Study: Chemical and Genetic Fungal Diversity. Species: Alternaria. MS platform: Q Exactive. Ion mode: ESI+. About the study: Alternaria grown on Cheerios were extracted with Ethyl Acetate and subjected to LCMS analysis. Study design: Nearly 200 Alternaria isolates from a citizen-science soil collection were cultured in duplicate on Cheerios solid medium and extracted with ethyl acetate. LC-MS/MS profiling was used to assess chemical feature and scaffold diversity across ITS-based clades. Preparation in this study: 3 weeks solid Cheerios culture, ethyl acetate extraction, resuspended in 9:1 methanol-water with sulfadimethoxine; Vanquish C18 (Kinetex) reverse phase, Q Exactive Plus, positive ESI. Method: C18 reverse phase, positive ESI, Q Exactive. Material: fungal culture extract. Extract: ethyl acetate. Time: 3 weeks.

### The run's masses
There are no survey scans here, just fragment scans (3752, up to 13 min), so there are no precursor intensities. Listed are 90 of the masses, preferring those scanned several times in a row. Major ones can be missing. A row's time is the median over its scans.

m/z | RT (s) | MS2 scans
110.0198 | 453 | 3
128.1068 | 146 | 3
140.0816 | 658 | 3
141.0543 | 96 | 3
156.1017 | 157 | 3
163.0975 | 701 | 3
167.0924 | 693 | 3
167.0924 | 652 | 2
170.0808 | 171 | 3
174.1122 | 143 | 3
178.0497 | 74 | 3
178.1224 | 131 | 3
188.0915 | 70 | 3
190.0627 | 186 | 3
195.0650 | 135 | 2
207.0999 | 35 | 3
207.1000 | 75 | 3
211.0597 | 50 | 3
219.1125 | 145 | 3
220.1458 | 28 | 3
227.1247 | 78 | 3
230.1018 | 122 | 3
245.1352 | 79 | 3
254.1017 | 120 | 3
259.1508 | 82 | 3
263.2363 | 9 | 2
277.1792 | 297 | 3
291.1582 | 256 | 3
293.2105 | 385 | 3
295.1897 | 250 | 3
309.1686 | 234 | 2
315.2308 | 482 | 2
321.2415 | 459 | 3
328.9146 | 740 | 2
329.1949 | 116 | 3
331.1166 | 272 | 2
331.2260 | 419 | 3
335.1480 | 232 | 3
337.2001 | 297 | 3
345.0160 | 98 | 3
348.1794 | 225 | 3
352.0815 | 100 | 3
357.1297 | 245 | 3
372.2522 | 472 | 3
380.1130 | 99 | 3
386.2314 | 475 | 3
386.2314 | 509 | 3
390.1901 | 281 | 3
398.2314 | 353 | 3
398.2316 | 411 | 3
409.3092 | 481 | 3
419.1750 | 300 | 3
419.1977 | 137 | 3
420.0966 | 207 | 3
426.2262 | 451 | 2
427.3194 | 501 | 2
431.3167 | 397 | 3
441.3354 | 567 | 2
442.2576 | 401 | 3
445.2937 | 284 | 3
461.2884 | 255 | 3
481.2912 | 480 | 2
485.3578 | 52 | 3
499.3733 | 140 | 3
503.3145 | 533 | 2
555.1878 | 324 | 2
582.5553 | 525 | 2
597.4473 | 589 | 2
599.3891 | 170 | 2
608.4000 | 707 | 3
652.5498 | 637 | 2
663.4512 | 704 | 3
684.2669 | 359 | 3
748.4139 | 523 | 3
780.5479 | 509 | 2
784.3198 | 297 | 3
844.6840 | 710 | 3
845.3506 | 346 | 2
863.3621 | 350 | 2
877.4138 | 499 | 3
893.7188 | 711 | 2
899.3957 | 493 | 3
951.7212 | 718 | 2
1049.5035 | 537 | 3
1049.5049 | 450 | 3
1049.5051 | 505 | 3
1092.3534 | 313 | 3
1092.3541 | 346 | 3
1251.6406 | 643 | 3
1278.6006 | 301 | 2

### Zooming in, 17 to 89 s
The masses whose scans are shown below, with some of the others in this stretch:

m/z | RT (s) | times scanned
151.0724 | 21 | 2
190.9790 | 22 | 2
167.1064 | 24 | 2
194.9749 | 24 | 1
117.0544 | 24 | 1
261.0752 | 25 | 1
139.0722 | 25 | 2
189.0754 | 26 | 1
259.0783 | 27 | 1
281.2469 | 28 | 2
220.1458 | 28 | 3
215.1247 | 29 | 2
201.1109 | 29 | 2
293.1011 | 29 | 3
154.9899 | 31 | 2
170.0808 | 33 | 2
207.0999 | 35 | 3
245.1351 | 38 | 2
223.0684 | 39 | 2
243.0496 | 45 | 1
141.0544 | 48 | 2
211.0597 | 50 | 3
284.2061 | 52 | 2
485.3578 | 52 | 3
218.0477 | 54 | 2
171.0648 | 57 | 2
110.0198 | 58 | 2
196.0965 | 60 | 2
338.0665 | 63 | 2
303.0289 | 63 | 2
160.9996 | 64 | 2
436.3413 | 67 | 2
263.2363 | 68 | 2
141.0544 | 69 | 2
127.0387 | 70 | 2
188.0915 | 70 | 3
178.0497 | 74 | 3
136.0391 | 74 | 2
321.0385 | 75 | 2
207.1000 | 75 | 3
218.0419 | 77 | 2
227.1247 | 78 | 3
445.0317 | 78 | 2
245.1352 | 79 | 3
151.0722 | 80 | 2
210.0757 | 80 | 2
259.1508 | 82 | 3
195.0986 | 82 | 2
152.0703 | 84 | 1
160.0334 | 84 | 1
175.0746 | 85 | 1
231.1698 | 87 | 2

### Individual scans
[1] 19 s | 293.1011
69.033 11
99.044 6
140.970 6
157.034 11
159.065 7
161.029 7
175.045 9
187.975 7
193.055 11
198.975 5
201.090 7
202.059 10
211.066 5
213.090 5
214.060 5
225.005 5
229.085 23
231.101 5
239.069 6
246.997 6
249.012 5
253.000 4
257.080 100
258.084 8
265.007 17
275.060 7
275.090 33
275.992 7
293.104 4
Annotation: Likely Altenuene, COc1cc(O)c2c(c1)C1=CC(O)C(O)CC1(C)OC2=O or a close isomer (C15H16O6, [M+H]+). (p = 0.72).
Possible structures for C15H16O6 [M+H]+ (probability):
Altenuene, COc1cc(O)c2c(c1)C1=CC(O)C(O)CC1(C)OC2=O (0.47)
none of these (0.53)
Fragment ions:
69.033 C4H5O+
99.044 C5H7O2+
159.065 C7H11O4+
201.090 C13H13O2+ (loss of C2H4O4)
213.090 C14H13O2+ (loss of CH4O4)
229.085 C14H13O3+ (loss of CH2O2 + H2O)
231.101 C14H15O3+ (loss of CH2O3)
239.069 C15H11O3+ (loss of 3 H2O)
257.080 C15H13O4+ (loss of 2 H2O)
275.090 C15H15O5+ (loss of H2O)
293.104 C15H17O6+ (precursor)

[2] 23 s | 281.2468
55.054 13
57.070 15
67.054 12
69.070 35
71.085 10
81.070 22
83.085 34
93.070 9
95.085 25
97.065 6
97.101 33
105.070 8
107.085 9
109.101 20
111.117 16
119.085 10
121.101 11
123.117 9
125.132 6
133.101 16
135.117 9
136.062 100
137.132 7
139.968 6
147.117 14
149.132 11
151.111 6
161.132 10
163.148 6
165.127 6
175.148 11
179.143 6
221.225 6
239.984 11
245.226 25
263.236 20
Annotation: Composition C18H33O2+; not identified further. (p = 1.00).
Fragment ions:
55.054 C4H7+
57.070 C4H9+
67.054 C5H7+
69.070 C5H9+
71.085 C5H11+
81.070 C6H9+
83.085 C6H11+
93.070 C7H9+
95.085 C7H11+
97.065 C6H9O+
97.101 C7H13+
105.070 C8H9+
107.085 C8H11+
109.101 C8H13+
111.117 C8H15+
119.085 C9H11+
121.101 C9H13+
123.117 C9H15+
125.132 C9H17+
133.101 C10H13+
135.117 C10H15+
137.132 C10H17+
147.117 C11H15+
149.132 C11H17+
151.111 C10H15O+
163.148 C12H19+
165.127 C11H17O+
179.143 C12H19O+
221.225 C16H29+ (loss of C2H4O2)
245.226 C18H29+ (loss of 2 H2O)
263.236 C18H31O+ (loss of H2O)

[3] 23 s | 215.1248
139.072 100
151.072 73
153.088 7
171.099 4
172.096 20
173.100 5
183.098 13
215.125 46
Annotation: [M+H]+ of C7H14N6O2; best candidate, uncertain: 2-N,4-N-bis(methoxymethyl)-1,3,5-triazine-2,4,6-triamine, COCNc1nc(N)nc(NCOC)n1. (p = 0.67). Likely class: Triazines.
Possible structures for C7H14N6O2 [M+H]+ (probability):
2-N,4-N-bis(methoxymethyl)-1,3,5-triazine-2,4,6-triamine, COCNc1nc(N)nc(NCOC)n1 (0.67)
2-N,2-N-bis(methoxymethyl)-1,3,5-triazine-2,4,6-triamine, COCN(COC)c1nc(N)nc(N)n1 (0.10)
none of these (0.23)
Fragment ions:
183.098 C6H11N6O+ (loss of CH4O)
215.125 C7H15N6O2+ (precursor)

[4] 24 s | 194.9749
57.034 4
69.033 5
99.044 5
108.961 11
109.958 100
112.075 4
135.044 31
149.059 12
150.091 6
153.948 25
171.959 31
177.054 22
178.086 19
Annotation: Likely inorganic or metal-containing ion. A better scan would help confirm this. (p = 0.78)

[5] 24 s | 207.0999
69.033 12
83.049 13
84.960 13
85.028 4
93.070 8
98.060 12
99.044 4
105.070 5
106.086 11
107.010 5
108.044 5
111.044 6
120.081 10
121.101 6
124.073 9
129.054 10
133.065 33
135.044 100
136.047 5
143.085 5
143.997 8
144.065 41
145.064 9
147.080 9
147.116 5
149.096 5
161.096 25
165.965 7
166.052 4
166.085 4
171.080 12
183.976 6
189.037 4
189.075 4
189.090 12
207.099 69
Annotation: Neutral losses: H2O to 189.090, 2 H2O to 171.080, CH2O2 to 161.096, C6H6 to 129.054. Low-mass fragments fit 147.116 C11H15+, 129.054 C6H9O3+, 121.101 C9H13+, 111.044 C6H7O2+, 98.060 C5H8NO+, 93.070 C7H9+, 83.049 C5H7O+, 69.033 C4H5O+. Formula: undetermined. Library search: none.

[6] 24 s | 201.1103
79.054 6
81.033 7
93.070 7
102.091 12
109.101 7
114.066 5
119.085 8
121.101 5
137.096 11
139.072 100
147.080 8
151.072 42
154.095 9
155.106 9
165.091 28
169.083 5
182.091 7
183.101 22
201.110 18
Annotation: Neutral losses: H2O to 183.101. Low-mass fragments fit 155.106 C9H15O2+, 137.096 C9H13O+, 121.101 C9H13+, 109.101 C8H13+, 93.070 C7H9+, 81.033 C5H5O+, 79.054 C6H7+. Formula: undetermined. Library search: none.

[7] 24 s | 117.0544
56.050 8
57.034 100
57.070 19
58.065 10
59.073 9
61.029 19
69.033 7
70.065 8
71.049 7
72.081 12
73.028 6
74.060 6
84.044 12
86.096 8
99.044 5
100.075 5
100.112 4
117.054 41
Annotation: Ion C5H9O3+, likely [M+H]+ of C5H8O3; structure open. (p = 0.84).
Fragment ions:
57.034 C3H5O+ (loss of C2H4O2)
61.029 C2H5O2+ (loss of C3H4O)
69.033 C4H5O+ (loss of CH4O2)
71.049 C4H7O+ (loss of CH2O2)
73.028 C3H5O2+ (loss of C2H4O)
99.044 C5H7O2+ (loss of H2O)
117.054 C5H9O3+ (precursor)

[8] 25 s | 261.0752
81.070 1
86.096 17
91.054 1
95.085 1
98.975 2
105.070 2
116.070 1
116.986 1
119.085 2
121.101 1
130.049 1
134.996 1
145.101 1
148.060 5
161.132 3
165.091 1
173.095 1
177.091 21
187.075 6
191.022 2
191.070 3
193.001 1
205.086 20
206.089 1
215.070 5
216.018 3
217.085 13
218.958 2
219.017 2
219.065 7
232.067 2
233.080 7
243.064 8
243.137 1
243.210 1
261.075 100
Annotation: Neutral losses: H2O to 243.064, CO to 233.080, C2H2O to 219.065, CO2 to 217.085. Low-mass fragments fit 173.095 C12H13O+, 130.049 C5H8NO3+, 121.101 C9H13+, 119.085 C9H11+, 116.070 C5H10NO2+, 105.070 C8H9+, 91.054 C7H7+, 86.096 C5H12N+, 81.070 C6H9+. Possible markers: 86.096 (leucine or isoleucine immonium). Formula: undetermined. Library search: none.

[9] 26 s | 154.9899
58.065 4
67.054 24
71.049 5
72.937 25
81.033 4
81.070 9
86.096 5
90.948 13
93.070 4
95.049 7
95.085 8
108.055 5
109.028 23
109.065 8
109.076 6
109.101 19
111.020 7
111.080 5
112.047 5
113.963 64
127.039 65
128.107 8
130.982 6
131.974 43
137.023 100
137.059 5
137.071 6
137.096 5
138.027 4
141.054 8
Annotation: Likely iron adduct ion: FeC4H7N2O+. (p = 0.93)

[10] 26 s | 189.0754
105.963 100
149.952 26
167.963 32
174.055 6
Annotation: Composition C8H13O5+; not identified further. A better scan would help confirm this. Some main peaks are unassigned, so the spectrum may be mixed.

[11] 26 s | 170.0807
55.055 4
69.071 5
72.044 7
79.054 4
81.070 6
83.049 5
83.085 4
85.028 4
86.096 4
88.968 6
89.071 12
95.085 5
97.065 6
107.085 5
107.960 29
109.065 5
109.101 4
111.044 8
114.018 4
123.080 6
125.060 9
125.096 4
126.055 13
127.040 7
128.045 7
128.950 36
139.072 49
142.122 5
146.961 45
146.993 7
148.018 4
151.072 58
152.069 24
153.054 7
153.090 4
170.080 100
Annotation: Best ion formula, uncertain: C8H12NO3+. Some main peaks are unassigned, so the spectrum may be mixed.

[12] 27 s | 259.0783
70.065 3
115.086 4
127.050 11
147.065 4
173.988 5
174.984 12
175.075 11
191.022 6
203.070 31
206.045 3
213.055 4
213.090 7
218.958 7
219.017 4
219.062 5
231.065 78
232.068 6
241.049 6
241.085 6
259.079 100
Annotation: Best ion formula, uncertain: C9H16NaO7+. This ion alone may not settle the call.

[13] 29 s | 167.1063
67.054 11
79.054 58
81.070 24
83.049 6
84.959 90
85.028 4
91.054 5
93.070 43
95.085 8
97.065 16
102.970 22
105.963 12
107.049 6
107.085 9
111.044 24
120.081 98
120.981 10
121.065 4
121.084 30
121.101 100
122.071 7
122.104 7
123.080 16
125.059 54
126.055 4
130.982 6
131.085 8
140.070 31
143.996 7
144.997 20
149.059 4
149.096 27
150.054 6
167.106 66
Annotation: Neutral losses: H2O to 149.096, C3H6 to 125.059, CH2O2 to 121.101, C4H8 to 111.044. Low-mass fragments fit 149.096 C10H13O+, 125.059 C7H9O2+, 123.080 C8H11O+, 122.071 C6H8N3+, 121.101 C9H13+, 120.081 C8H10N+, 111.044 C6H7O2+, 107.085 C8H11+, 107.049 C7H7O+, 97.065 C6H9O+, 95.085 C7H11+, 93.070 C7H9+, 83.049 C5H7O+, 81.070 C6H9+, 79.054 C6H7+, 67.054 C5H7+. Possible markers: 120.081 (phenylalanine immonium). Formula: undetermined. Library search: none.

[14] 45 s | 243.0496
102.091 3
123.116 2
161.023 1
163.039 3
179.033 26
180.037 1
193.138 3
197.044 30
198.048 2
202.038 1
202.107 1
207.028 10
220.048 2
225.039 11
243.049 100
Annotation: Ion C10H11O7+, likely [M+H]+ of C10H10O7; structure open. (p = 0.77).
Fragment ions:
161.023 C9H5O3+
163.039 C9H7O3+ (loss of CH4O4)
179.033 C9H7O4+ (loss of CH2O2 + H2O)
197.044 C9H9O5+ (loss of CH2O2)
207.028 C10H7O5+ (loss of 2 H2O)
225.039 C10H9O6+ (loss of H2O)
243.049 C10H11O7+ (precursor)

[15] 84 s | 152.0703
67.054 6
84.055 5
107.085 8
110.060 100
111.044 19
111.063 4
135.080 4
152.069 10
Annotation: [M+H]+ of C8H9NO2; best candidate, uncertain: Acetaminophen, CC(=O)Nc1ccc(O)cc1. (p = 0.51).
Possible structures for C8H9NO2 [M+H]+ (probability):
Acetaminophen, CC(=O)Nc1ccc(O)cc1 (0.51)
3-Acetamidophenol, CC(=O)Nc1cccc(O)c1 (0.13)
N-(6-oxocyclohexa-1,4-dien-1-yl)acetamide, CC(=O)NC1=CCC=CC1=O (0.03)
none of these (0.33)
Fragment ions:
67.054 C5H7+ (loss of C3H3NO2)
110.060 C6H8NO+ (loss of C2H2O)
111.044 C6H7O2+ (loss of C2H3N)
152.069 C8H10NO2+ (precursor)

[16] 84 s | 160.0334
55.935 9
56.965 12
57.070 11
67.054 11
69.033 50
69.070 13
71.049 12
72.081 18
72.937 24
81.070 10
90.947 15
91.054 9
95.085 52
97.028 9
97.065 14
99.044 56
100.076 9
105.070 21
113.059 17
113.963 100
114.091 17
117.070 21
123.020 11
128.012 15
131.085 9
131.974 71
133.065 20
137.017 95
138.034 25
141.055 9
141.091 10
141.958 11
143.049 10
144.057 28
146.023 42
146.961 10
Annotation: Formula: undetermined. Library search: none.

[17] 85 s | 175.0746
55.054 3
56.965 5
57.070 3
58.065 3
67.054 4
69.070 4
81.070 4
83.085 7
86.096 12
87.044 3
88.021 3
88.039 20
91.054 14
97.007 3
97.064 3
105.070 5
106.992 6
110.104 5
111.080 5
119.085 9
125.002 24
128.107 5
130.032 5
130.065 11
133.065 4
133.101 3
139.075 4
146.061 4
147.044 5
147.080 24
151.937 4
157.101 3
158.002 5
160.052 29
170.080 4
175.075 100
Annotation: Possibly a dimer of the ion at 88.039. Neutral losses: CO to 147.080, C2H4 to 147.044, C2H2O to 133.065. Low-mass fragments fit 130.065 C9H8N+, 128.107 C7H14NO+, 119.085 C9H11+, 111.080 C7H11O+, 105.070 C8H9+, 97.064 C6H9O+, 91.054 C7H7+, 87.044 C4H7O2+, 86.096 C5H12N+, 83.085 C6H11+, 81.070 C6H9+, 69.070 C5H9+, 67.054 C5H7+, 58.065 C3H8N+, 57.070 C4H9+, 55.054 C4H7+. Possible markers: 130.065 (indole methylene), 91.054 (benzyl or tropylium), 86.096 (leucine or isoleucine immonium). Formula: undetermined. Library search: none.

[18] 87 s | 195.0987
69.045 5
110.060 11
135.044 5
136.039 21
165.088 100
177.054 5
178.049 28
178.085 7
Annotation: Best ion formula, uncertain: C9H16NaO3+. A better scan would help confirm this. (p = 0.76).
Fragment ions:
165.088 C8H14NaO2+ (loss of CH2O)

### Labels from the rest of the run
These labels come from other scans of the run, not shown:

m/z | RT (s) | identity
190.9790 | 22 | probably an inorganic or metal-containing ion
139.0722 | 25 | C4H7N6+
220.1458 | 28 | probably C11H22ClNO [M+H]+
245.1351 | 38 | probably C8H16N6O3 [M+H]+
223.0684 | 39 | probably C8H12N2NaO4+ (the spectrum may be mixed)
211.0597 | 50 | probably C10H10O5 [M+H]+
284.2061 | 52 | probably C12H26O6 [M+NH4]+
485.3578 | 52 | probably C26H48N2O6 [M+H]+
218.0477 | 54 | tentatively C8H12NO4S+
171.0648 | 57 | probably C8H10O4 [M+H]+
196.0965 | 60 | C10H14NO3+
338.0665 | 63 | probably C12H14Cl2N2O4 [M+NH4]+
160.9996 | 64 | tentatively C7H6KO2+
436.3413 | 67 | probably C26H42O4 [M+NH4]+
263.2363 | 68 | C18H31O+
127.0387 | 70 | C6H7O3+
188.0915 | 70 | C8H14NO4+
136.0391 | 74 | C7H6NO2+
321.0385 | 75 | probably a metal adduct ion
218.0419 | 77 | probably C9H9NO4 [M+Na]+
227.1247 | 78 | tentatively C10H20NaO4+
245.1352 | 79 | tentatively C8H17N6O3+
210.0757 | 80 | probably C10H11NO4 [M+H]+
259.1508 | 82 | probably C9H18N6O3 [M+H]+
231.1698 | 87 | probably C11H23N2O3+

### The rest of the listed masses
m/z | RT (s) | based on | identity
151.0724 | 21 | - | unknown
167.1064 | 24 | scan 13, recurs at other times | unknown (perhaps background, or a peak's tail)
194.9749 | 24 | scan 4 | probably an inorganic or metal-containing ion
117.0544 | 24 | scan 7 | probably C5H8O3 [M+H]+
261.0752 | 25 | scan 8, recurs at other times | unknown (perhaps background, or a peak's tail)
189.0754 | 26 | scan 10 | probably C8H13O5+ (the spectrum may be mixed)
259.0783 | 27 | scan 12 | tentatively C9H16NaO7+
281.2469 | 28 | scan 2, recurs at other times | C18H33O2+ (perhaps background, or a peak's tail)
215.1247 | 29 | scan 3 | tentatively 2-N,4-N-bis(methoxymethyl)-1,3,5-triazine-2,4,6-triamine, C7H14N6O2 [M+H]+, usually a lab contaminant
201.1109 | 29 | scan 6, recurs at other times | unknown (perhaps background, or a peak's tail)
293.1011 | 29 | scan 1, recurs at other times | likely Altenuene or an isomer, C15H16O6 [M+H]+ (perhaps background, or a peak's tail)
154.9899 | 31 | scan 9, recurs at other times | probably an iron adduct ion (perhaps background, or a peak's tail)
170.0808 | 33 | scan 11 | tentatively C8H12NO3+ (the spectrum may be mixed)
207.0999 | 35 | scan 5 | unknown
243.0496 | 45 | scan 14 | probably C10H10O7 [M+H]+
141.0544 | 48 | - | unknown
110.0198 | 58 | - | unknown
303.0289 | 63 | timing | probably [M+H-H2O]+ of the molecule that gives 338.0665 (C12H14Cl2N2O4)
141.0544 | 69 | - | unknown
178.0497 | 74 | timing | probably [M+H-H2O]+ of the molecule that gives 218.0419 (C9H9NO4)
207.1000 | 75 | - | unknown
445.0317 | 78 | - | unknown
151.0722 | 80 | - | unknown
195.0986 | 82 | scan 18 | tentatively C9H16NaO3+
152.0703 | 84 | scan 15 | tentatively Acetaminophen, C8H9NO2 [M+H]+
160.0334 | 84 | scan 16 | unknown
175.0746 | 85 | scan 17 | unknown

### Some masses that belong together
- At 63 s, 2 masses probably come from one molecule, C12H14Cl2N2O4: 338.0665 [M+NH4]+ and 303.0289 [M+H-H2O]+.
- At 77 s, 2 masses probably come from one molecule, C9H9NO4: 218.0419 [M+Na]+ and 178.0497 [M+H-H2O]+.